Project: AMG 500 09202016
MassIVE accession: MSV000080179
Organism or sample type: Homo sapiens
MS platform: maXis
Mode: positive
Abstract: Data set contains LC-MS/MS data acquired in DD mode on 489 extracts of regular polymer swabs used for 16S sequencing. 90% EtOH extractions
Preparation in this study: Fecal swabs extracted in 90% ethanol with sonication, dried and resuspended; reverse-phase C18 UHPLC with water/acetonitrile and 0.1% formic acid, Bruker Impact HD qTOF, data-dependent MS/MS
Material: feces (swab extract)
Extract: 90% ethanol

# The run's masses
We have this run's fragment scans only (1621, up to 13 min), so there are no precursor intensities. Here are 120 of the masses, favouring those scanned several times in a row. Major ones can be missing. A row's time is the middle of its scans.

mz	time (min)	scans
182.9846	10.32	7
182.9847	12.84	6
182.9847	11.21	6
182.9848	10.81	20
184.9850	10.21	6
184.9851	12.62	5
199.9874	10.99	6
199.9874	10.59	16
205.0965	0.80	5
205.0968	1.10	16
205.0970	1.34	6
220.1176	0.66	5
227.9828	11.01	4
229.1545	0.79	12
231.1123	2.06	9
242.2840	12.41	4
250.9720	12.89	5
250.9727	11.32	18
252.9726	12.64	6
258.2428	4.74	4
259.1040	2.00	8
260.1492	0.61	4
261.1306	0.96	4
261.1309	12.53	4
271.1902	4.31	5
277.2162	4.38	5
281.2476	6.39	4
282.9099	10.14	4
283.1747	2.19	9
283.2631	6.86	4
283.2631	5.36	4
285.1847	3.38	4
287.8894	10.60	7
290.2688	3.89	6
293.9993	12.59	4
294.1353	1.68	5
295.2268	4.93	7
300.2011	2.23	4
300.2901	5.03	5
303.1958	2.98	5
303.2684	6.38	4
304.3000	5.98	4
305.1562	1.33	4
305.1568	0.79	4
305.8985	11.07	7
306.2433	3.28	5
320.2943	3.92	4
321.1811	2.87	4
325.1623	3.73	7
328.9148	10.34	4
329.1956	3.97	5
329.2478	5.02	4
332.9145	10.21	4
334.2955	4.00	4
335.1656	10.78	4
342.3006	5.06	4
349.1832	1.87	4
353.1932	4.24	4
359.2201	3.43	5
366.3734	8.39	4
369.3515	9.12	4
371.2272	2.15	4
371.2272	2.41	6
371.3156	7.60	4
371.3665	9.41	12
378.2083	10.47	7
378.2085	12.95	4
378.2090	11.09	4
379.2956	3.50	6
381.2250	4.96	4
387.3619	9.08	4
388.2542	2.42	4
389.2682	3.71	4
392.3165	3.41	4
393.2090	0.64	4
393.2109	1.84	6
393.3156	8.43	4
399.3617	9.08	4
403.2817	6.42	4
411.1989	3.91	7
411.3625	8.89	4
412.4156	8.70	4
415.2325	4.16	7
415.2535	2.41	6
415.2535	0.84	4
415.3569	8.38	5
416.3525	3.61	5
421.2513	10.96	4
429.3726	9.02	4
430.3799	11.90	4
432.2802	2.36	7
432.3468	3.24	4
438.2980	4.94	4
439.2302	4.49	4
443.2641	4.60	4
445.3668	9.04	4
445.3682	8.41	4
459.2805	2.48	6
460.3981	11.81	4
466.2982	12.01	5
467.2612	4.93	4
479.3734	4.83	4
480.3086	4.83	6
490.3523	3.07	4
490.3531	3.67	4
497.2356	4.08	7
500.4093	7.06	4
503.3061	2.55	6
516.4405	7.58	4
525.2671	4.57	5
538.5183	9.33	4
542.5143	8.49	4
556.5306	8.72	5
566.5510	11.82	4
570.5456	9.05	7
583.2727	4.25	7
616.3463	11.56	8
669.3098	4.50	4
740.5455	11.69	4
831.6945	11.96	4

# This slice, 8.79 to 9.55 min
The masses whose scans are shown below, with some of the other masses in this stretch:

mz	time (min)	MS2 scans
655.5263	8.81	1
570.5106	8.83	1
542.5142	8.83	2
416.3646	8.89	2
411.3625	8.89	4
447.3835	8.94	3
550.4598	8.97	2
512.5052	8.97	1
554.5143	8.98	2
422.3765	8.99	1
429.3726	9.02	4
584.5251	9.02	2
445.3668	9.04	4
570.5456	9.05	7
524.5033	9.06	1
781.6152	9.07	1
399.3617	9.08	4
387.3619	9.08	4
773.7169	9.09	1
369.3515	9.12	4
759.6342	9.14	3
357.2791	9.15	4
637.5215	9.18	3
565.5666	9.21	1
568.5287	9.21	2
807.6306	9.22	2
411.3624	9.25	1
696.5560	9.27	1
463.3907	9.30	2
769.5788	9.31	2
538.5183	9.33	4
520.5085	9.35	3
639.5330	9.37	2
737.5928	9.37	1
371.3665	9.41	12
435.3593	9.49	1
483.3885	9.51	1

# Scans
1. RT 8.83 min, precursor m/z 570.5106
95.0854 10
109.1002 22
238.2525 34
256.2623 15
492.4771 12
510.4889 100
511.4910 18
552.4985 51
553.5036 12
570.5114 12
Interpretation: Ion C34H68NO5+, likely [M+H]+ of C34H67NO5; structure open.

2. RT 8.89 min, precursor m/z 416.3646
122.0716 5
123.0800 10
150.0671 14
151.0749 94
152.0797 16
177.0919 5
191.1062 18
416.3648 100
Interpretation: Formula candidates: C24H51NO2P+ 0.14. By mass alone: 151.0749 C9H11O2+, 123.0800 C8H11O+.

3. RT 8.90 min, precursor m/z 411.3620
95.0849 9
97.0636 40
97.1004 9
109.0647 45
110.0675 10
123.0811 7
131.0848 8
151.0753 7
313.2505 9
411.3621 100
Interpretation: Formula candidates: C29H47O+ 0.92. Assuming C29H47O+: assigned product ions: 313.2505 C22H33O+, 131.0848 C10H11+, 109.0647 C7H9O+, 97.1004 C7H13+, 97.0636 C6H9O+, 95.0849 C7H11+.

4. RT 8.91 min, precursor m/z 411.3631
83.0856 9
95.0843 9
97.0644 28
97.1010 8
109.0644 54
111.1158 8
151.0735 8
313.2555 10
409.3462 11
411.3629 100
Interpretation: Formula candidates: C29H47O+ 0.43. By mass alone: 111.1158 C8H15+, 109.0644 C7H9O+, 97.1010 C7H13+, 97.0644 C6H9O+, 95.0843 C7H11+, 83.0856 C6H11+.

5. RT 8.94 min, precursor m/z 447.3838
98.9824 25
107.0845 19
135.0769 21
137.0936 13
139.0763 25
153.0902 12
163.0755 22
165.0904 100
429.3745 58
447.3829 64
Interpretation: Ion formula C29H51O3+; adduct and structure open.

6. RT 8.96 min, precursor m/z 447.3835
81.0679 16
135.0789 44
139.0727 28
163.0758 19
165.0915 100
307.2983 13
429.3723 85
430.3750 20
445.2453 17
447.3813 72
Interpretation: Ion formula C29H51O3+; adduct and structure open.

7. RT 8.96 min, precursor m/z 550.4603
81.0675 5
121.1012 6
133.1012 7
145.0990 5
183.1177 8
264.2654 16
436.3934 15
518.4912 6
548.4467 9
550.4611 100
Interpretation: No annotation.

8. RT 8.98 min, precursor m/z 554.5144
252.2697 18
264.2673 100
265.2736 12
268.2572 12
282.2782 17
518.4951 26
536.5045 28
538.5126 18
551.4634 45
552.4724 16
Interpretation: Ion C34H68NO4+, likely [M+H]+ of C34H67NO4; structure open.

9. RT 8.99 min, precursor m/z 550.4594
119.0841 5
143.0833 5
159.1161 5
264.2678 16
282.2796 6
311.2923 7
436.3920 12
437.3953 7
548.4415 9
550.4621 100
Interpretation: Formula candidates: C37H60NO2+ 0.20. By mass alone: 159.1161 C12H15+, 119.0841 C9H11+.

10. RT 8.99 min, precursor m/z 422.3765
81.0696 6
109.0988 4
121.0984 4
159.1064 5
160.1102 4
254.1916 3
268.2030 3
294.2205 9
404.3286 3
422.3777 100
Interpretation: By mass alone: 81.0696 C6H9+.

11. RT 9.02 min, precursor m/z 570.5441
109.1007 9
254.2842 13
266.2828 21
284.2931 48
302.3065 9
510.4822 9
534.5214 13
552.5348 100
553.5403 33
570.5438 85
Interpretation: Ion formula C35H72NO4+; adduct and structure open. This scan alone may not settle the call.

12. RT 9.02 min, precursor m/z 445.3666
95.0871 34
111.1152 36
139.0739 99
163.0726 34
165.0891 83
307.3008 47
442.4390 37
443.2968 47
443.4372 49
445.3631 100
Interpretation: Best ion formula, uncertain: C29H49O3+.

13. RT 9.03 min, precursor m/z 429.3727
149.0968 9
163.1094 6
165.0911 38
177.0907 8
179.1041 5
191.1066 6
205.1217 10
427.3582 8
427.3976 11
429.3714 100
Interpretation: Ion formula C29H49O2+; adduct and structure open.

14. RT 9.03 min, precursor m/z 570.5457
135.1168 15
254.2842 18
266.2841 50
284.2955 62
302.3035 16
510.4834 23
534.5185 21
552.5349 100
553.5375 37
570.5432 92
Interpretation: Ion formula C35H72NO4+; adduct and structure open. This scan alone may not settle the call.

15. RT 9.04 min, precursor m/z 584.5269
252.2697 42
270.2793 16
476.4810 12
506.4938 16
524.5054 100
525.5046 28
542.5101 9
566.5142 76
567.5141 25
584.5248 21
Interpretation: Best ion formula, uncertain: C35H70NO5+. This scan alone may not settle the call.

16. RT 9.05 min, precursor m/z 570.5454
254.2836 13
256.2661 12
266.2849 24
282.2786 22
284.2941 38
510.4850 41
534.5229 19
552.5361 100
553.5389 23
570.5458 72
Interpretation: Neutral losses: 2 H2O to 534.5229.

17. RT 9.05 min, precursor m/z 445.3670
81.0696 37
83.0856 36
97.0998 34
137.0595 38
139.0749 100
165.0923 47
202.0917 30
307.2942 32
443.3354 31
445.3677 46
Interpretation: Best ion formula, uncertain: C29H49O3+.

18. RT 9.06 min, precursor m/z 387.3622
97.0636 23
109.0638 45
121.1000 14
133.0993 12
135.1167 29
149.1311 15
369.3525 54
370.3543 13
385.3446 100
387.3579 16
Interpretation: Ion formula C27H47O+; adduct and structure open. This scan alone may not settle the call.

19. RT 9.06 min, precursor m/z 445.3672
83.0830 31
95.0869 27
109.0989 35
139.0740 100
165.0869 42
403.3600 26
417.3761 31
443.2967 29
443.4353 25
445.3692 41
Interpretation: Best ion formula, uncertain: C29H49O3+.

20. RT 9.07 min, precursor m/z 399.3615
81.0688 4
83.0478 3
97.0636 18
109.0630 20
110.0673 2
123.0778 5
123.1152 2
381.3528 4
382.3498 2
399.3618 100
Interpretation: Ion formula C28H47O+; adduct and structure open. This scan alone may not settle the call.

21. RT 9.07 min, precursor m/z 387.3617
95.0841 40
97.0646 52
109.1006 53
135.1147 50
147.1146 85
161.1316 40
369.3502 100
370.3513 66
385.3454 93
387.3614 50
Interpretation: Ion formula C27H47O+; adduct and structure open. This scan alone may not settle the call.

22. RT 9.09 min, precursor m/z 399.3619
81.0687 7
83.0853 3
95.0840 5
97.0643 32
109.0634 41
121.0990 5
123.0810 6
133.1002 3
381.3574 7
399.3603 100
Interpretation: [M+H]+ of C28H46O; best candidate, uncertain: campest-4-en-3-one, CC(C)C(C)CCC(C)C1CCC2C3CCC4=CC(=O)CCC4(C)C3CCC12C. Class: Steroids and steroid derivatives.
Possible structures for C28H46O [M+H]+ (probability):
  campest-4-en-3-one, CC(C)C(C)CCC(C)C1CCC2C3CCC4=CC(=O)CCC4(C)C3CCC12C 0.66
  CCC(C)CCCC(C)C1CCC2C3CCC4=CC(=O)CCC4(C)C3CCC12C 0.03
  other 0.31
Assigned peaks:
  81.0687 = C6H9+
  83.0853 = C6H11+
  95.0840 = C7H11+
  97.0643 = C6H9O+
  109.0634 = C7H9O+
  133.1002 = C10H13+

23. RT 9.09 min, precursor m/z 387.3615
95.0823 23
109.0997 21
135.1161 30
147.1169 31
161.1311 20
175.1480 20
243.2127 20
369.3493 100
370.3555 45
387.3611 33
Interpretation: Ion formula C27H47O+; adduct and structure open. Class: Steroids and steroid derivatives.
Possible structures for C27H46O [M+H]+ (probability):
  Cholestan-3-One, CC(C)CCCC(C)C1CCC2C3CCC4CC(=O)CCC4(C)C3CCC12C 0.11
  CC(C)CCCC(C)C1CCC2C3CC(O)C45CC4CCC5(C)C3CCC12C 0.08
  5alpha-cholest-7-en-3beta-ol, CC(C)CCCC(C)C1CCC2C3=CCC4CC(O)CCC4(C)C3CCC21C 0.07
  CC(C)CCCC(C)C1CCC2C3CC(=O)C4CCCCC4(C)C3CCC12C 0.06
  CC(C)CCCC(C)C1CCC2C3C(CCC12C)C1(C)CCCC(O)C12CC32 0.05
  other 0.63
Assigned peaks:
  109.0997 = C8H13+
  135.1161 = C10H15+
  161.1311 = C12H17+
  175.1480 = C13H19+
  369.3493 = C27H45+ loss of H2O

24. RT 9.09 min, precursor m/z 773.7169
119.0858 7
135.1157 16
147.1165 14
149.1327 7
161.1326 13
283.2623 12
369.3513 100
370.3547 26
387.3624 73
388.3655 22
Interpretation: Best ion formula, uncertain: C54H93O2+. Another ion of the same compound would help confirm this.

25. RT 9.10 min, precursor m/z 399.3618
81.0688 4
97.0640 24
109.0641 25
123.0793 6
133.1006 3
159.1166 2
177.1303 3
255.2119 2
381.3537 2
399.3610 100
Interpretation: [M+H]+ of C28H46O; best candidate, uncertain: campest-4-en-3-one, CC(C)C(C)CCC(C)C1CCC2C3CCC4=CC(=O)CCC4(C)C3CCC12C. Class: Steroids and steroid derivatives.
Possible structures for C28H46O [M+H]+ (probability):
  campest-4-en-3-one, CC(C)C(C)CCC(C)C1CCC2C3CCC4=CC(=O)CCC4(C)C3CCC12C 0.68
  CCC(C)CCCC(C)C1CCC2C3CCC4=CC(=O)CCC4(C)C3CCC12C 0.03
  other 0.29
Assigned peaks:
  81.0688 = C6H9+
  97.0640 = C6H9O+
  109.0641 = C7H9O+
  123.0793 = C8H11O+
  133.1006 = C10H13+
  159.1166 = C12H15+

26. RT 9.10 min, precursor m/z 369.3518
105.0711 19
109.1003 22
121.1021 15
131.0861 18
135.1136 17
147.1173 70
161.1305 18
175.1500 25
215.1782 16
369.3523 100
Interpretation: By mass alone: 109.1003 C8H13+.

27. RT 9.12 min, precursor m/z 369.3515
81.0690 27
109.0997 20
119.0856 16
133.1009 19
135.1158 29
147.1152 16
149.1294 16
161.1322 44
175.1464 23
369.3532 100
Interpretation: Formula candidates: C27H45+ 0.68. Assuming C27H45+: fragments: 175.1464 C13H19+, 161.1322 C12H17+, 147.1152 C11H15+, 135.1158 C10H15+, 133.1009 C10H13+, 119.0856 C9H11+, 109.0997 C8H13+, 81.0690 C6H9+.

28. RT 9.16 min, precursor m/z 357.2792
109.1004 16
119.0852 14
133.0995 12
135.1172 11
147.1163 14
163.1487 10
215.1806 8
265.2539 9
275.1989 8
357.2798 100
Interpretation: Formula candidates: C24H37O2+ 0.82. Assuming C24H37O2+: fragments: 275.1989 C18H27O2+, 147.1163 C11H15+, 133.0995 C10H13+, 119.0852 C9H11+, 109.1004 C8H13+.

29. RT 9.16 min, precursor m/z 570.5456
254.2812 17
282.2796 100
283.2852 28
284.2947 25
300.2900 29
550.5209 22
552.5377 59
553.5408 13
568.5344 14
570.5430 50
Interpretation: Best ion formula, uncertain: C35H72NO4+. Another ion of the same compound would help confirm this.

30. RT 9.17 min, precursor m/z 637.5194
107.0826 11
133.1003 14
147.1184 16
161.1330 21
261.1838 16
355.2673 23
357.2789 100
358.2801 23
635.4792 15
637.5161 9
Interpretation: Best ion formula, uncertain: C42H69O4+. Another ion of the same compound would help confirm this.

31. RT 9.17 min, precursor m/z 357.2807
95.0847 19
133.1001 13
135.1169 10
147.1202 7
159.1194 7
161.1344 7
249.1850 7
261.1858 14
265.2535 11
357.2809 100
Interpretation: Formula candidates: C21H41O2S+ 0.28. By mass alone: 133.1001 C10H13+, 95.0847 C7H11+.

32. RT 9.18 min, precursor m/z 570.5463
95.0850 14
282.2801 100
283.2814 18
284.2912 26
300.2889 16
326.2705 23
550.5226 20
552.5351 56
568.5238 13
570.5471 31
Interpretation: Best ion formula, uncertain: C35H72NO4+. Another ion of the same compound would help confirm this.

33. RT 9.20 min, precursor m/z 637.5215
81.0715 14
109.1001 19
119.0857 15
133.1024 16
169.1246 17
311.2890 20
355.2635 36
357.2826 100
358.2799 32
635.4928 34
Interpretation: By mass alone: 109.1001 C8H13+.

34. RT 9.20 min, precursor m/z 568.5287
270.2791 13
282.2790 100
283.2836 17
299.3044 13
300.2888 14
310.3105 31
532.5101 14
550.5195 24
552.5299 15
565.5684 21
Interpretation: Best ion formula, uncertain: C35H70NO4+. This scan alone may not settle the call.

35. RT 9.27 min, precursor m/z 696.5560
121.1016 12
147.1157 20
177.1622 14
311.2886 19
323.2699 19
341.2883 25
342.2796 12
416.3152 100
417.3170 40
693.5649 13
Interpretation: Ion formula C44H74NO5+; adduct and structure open.
Possible structures for C44H73NO5 [M+H]+ (probability):
  CCCCCC=CCC=CCCCCCCCC(=O)OC1CCC2(C)C(CCC3C2CCC2(C)C(C(C)CCC(=O)NCC(=O)O)CCC32)C1 0.19
  CCCCCC=CCC=CCCCCCCCC(=O)OC(COC(=O)CCCCCCCC=CCCCCCCCCO)Nc1ccccc1 (in silico) 0.05
  other 0.76
Assigned peaks:
  147.1157 = C11H15+
  177.1622 = C13H21+
  323.2699 = C24H35+
  416.3152 = C26H42NO3+

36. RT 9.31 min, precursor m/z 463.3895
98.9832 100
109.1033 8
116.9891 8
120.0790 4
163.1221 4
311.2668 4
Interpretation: Best ion formula, uncertain: C26H56O4P+. This scan alone may not settle the call.
Assigned peaks:
  98.9832 = H4O4P+

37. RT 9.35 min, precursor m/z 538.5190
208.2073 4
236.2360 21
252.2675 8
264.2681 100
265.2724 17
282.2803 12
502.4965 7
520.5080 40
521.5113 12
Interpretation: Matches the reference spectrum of Cer 18:1;O2/16:0: C34H67NO3, ion [M+H]+. Double-bond positions are not determined. Class: ceramide.
Assigned peaks:
  252.2675 = C17H34N+
  264.2681 = C18H34N+
  502.4965 = C34H64NO+ loss of 2 H2O
  520.5080 = C34H66NO2+ loss of H2O

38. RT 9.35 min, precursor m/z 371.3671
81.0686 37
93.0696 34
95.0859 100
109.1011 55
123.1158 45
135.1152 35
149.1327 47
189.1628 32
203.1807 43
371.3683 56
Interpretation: By mass alone: 123.1158 C9H15+, 109.1011 C8H13+, 93.0696 C7H9+, 81.0686 C6H9+.

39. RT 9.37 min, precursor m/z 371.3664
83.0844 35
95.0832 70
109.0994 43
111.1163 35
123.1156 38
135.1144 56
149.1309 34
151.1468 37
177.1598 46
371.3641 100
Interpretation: Ion formula C27H47+; adduct and structure open. This scan alone may not settle the call.

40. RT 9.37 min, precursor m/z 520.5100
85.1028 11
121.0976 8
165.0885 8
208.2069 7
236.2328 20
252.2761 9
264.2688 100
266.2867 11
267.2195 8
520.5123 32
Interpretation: Elutes with scan 37, and together they fit one molecule, C34H67NO3, as [M+H]+ there and [M+H-H2O]+ here. That would make the ion C34H66NO2+.

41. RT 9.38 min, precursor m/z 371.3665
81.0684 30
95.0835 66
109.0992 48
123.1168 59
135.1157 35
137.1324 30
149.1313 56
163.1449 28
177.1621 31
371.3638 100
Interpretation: Ion formula C27H47+; adduct and structure open. This scan alone may not settle the call.
Assigned peaks:
  81.0684 = C6H9+
  123.1168 = C9H15+
  135.1157 = C10H15+
  137.1324 = C10H17+
  149.1313 = C11H17+
  177.1621 = C13H21+
  371.3638 = precursor

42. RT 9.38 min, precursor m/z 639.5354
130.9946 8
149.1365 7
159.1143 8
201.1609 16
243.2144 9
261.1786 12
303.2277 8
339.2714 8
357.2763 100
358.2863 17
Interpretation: Best ion formula, uncertain: C42H71O4+.
Assigned peaks:
  357.2763 = C24H37O2+

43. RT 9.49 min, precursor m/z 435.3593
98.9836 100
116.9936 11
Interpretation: Ion formula C29H48NaO+; adduct and structure open. Class: Steroids and steroid derivatives. Another ion of the same compound would help confirm this.

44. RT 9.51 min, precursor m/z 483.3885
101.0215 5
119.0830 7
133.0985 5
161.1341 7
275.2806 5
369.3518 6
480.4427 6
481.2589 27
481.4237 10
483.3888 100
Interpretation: Not annotated.

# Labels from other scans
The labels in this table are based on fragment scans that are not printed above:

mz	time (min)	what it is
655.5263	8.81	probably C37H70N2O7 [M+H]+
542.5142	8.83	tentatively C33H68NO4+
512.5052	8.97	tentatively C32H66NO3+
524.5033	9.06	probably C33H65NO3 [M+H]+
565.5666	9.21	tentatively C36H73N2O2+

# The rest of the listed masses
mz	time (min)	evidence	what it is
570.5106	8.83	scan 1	probably C34H67NO5 [M+H]+
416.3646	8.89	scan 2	unknown
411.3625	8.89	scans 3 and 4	unknown
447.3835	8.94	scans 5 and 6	probably C29H51O3+
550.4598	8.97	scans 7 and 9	unknown
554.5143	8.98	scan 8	probably C34H67NO4 [M+H]+
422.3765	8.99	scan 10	unknown
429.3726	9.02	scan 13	probably C29H49O2+
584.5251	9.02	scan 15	tentatively C35H70NO5+
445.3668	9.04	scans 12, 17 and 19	tentatively C29H49O3+
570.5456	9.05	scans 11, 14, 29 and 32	probably C35H72NO4+
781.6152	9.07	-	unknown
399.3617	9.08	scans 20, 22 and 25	tentatively campest-4-en-3-one, C28H46O [M+H]+
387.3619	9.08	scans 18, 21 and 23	probably C27H47O+
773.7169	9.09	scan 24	tentatively C54H93O2+
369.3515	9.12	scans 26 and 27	unknown
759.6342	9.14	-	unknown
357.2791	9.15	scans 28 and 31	unknown
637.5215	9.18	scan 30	tentatively C42H69O4+
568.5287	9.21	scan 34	tentatively C35H70NO4+
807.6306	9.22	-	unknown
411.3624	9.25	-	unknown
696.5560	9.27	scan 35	C44H74NO5+
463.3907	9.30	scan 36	tentatively C26H56O4P+
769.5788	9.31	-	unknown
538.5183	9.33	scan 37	putatively Cer 18:1;O2/16:0, C34H67NO3 [M+H]+
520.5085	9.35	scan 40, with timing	probably [M+H-H2O]+ of the molecule that gives 538.5183 (putatively Cer 18:1;O2/16:0)
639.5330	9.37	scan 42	tentatively C42H71O4+
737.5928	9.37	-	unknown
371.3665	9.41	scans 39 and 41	probably C27H47+
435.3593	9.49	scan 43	probably C29H48NaO+
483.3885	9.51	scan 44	unknown

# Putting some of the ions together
- At 9.33 min, 2 masses probably come from one molecule, putatively Cer 18:1;O2/16:0 (C34H67NO3): 538.5183 [M+H]+ and 520.5085 [M+H-H2O]+.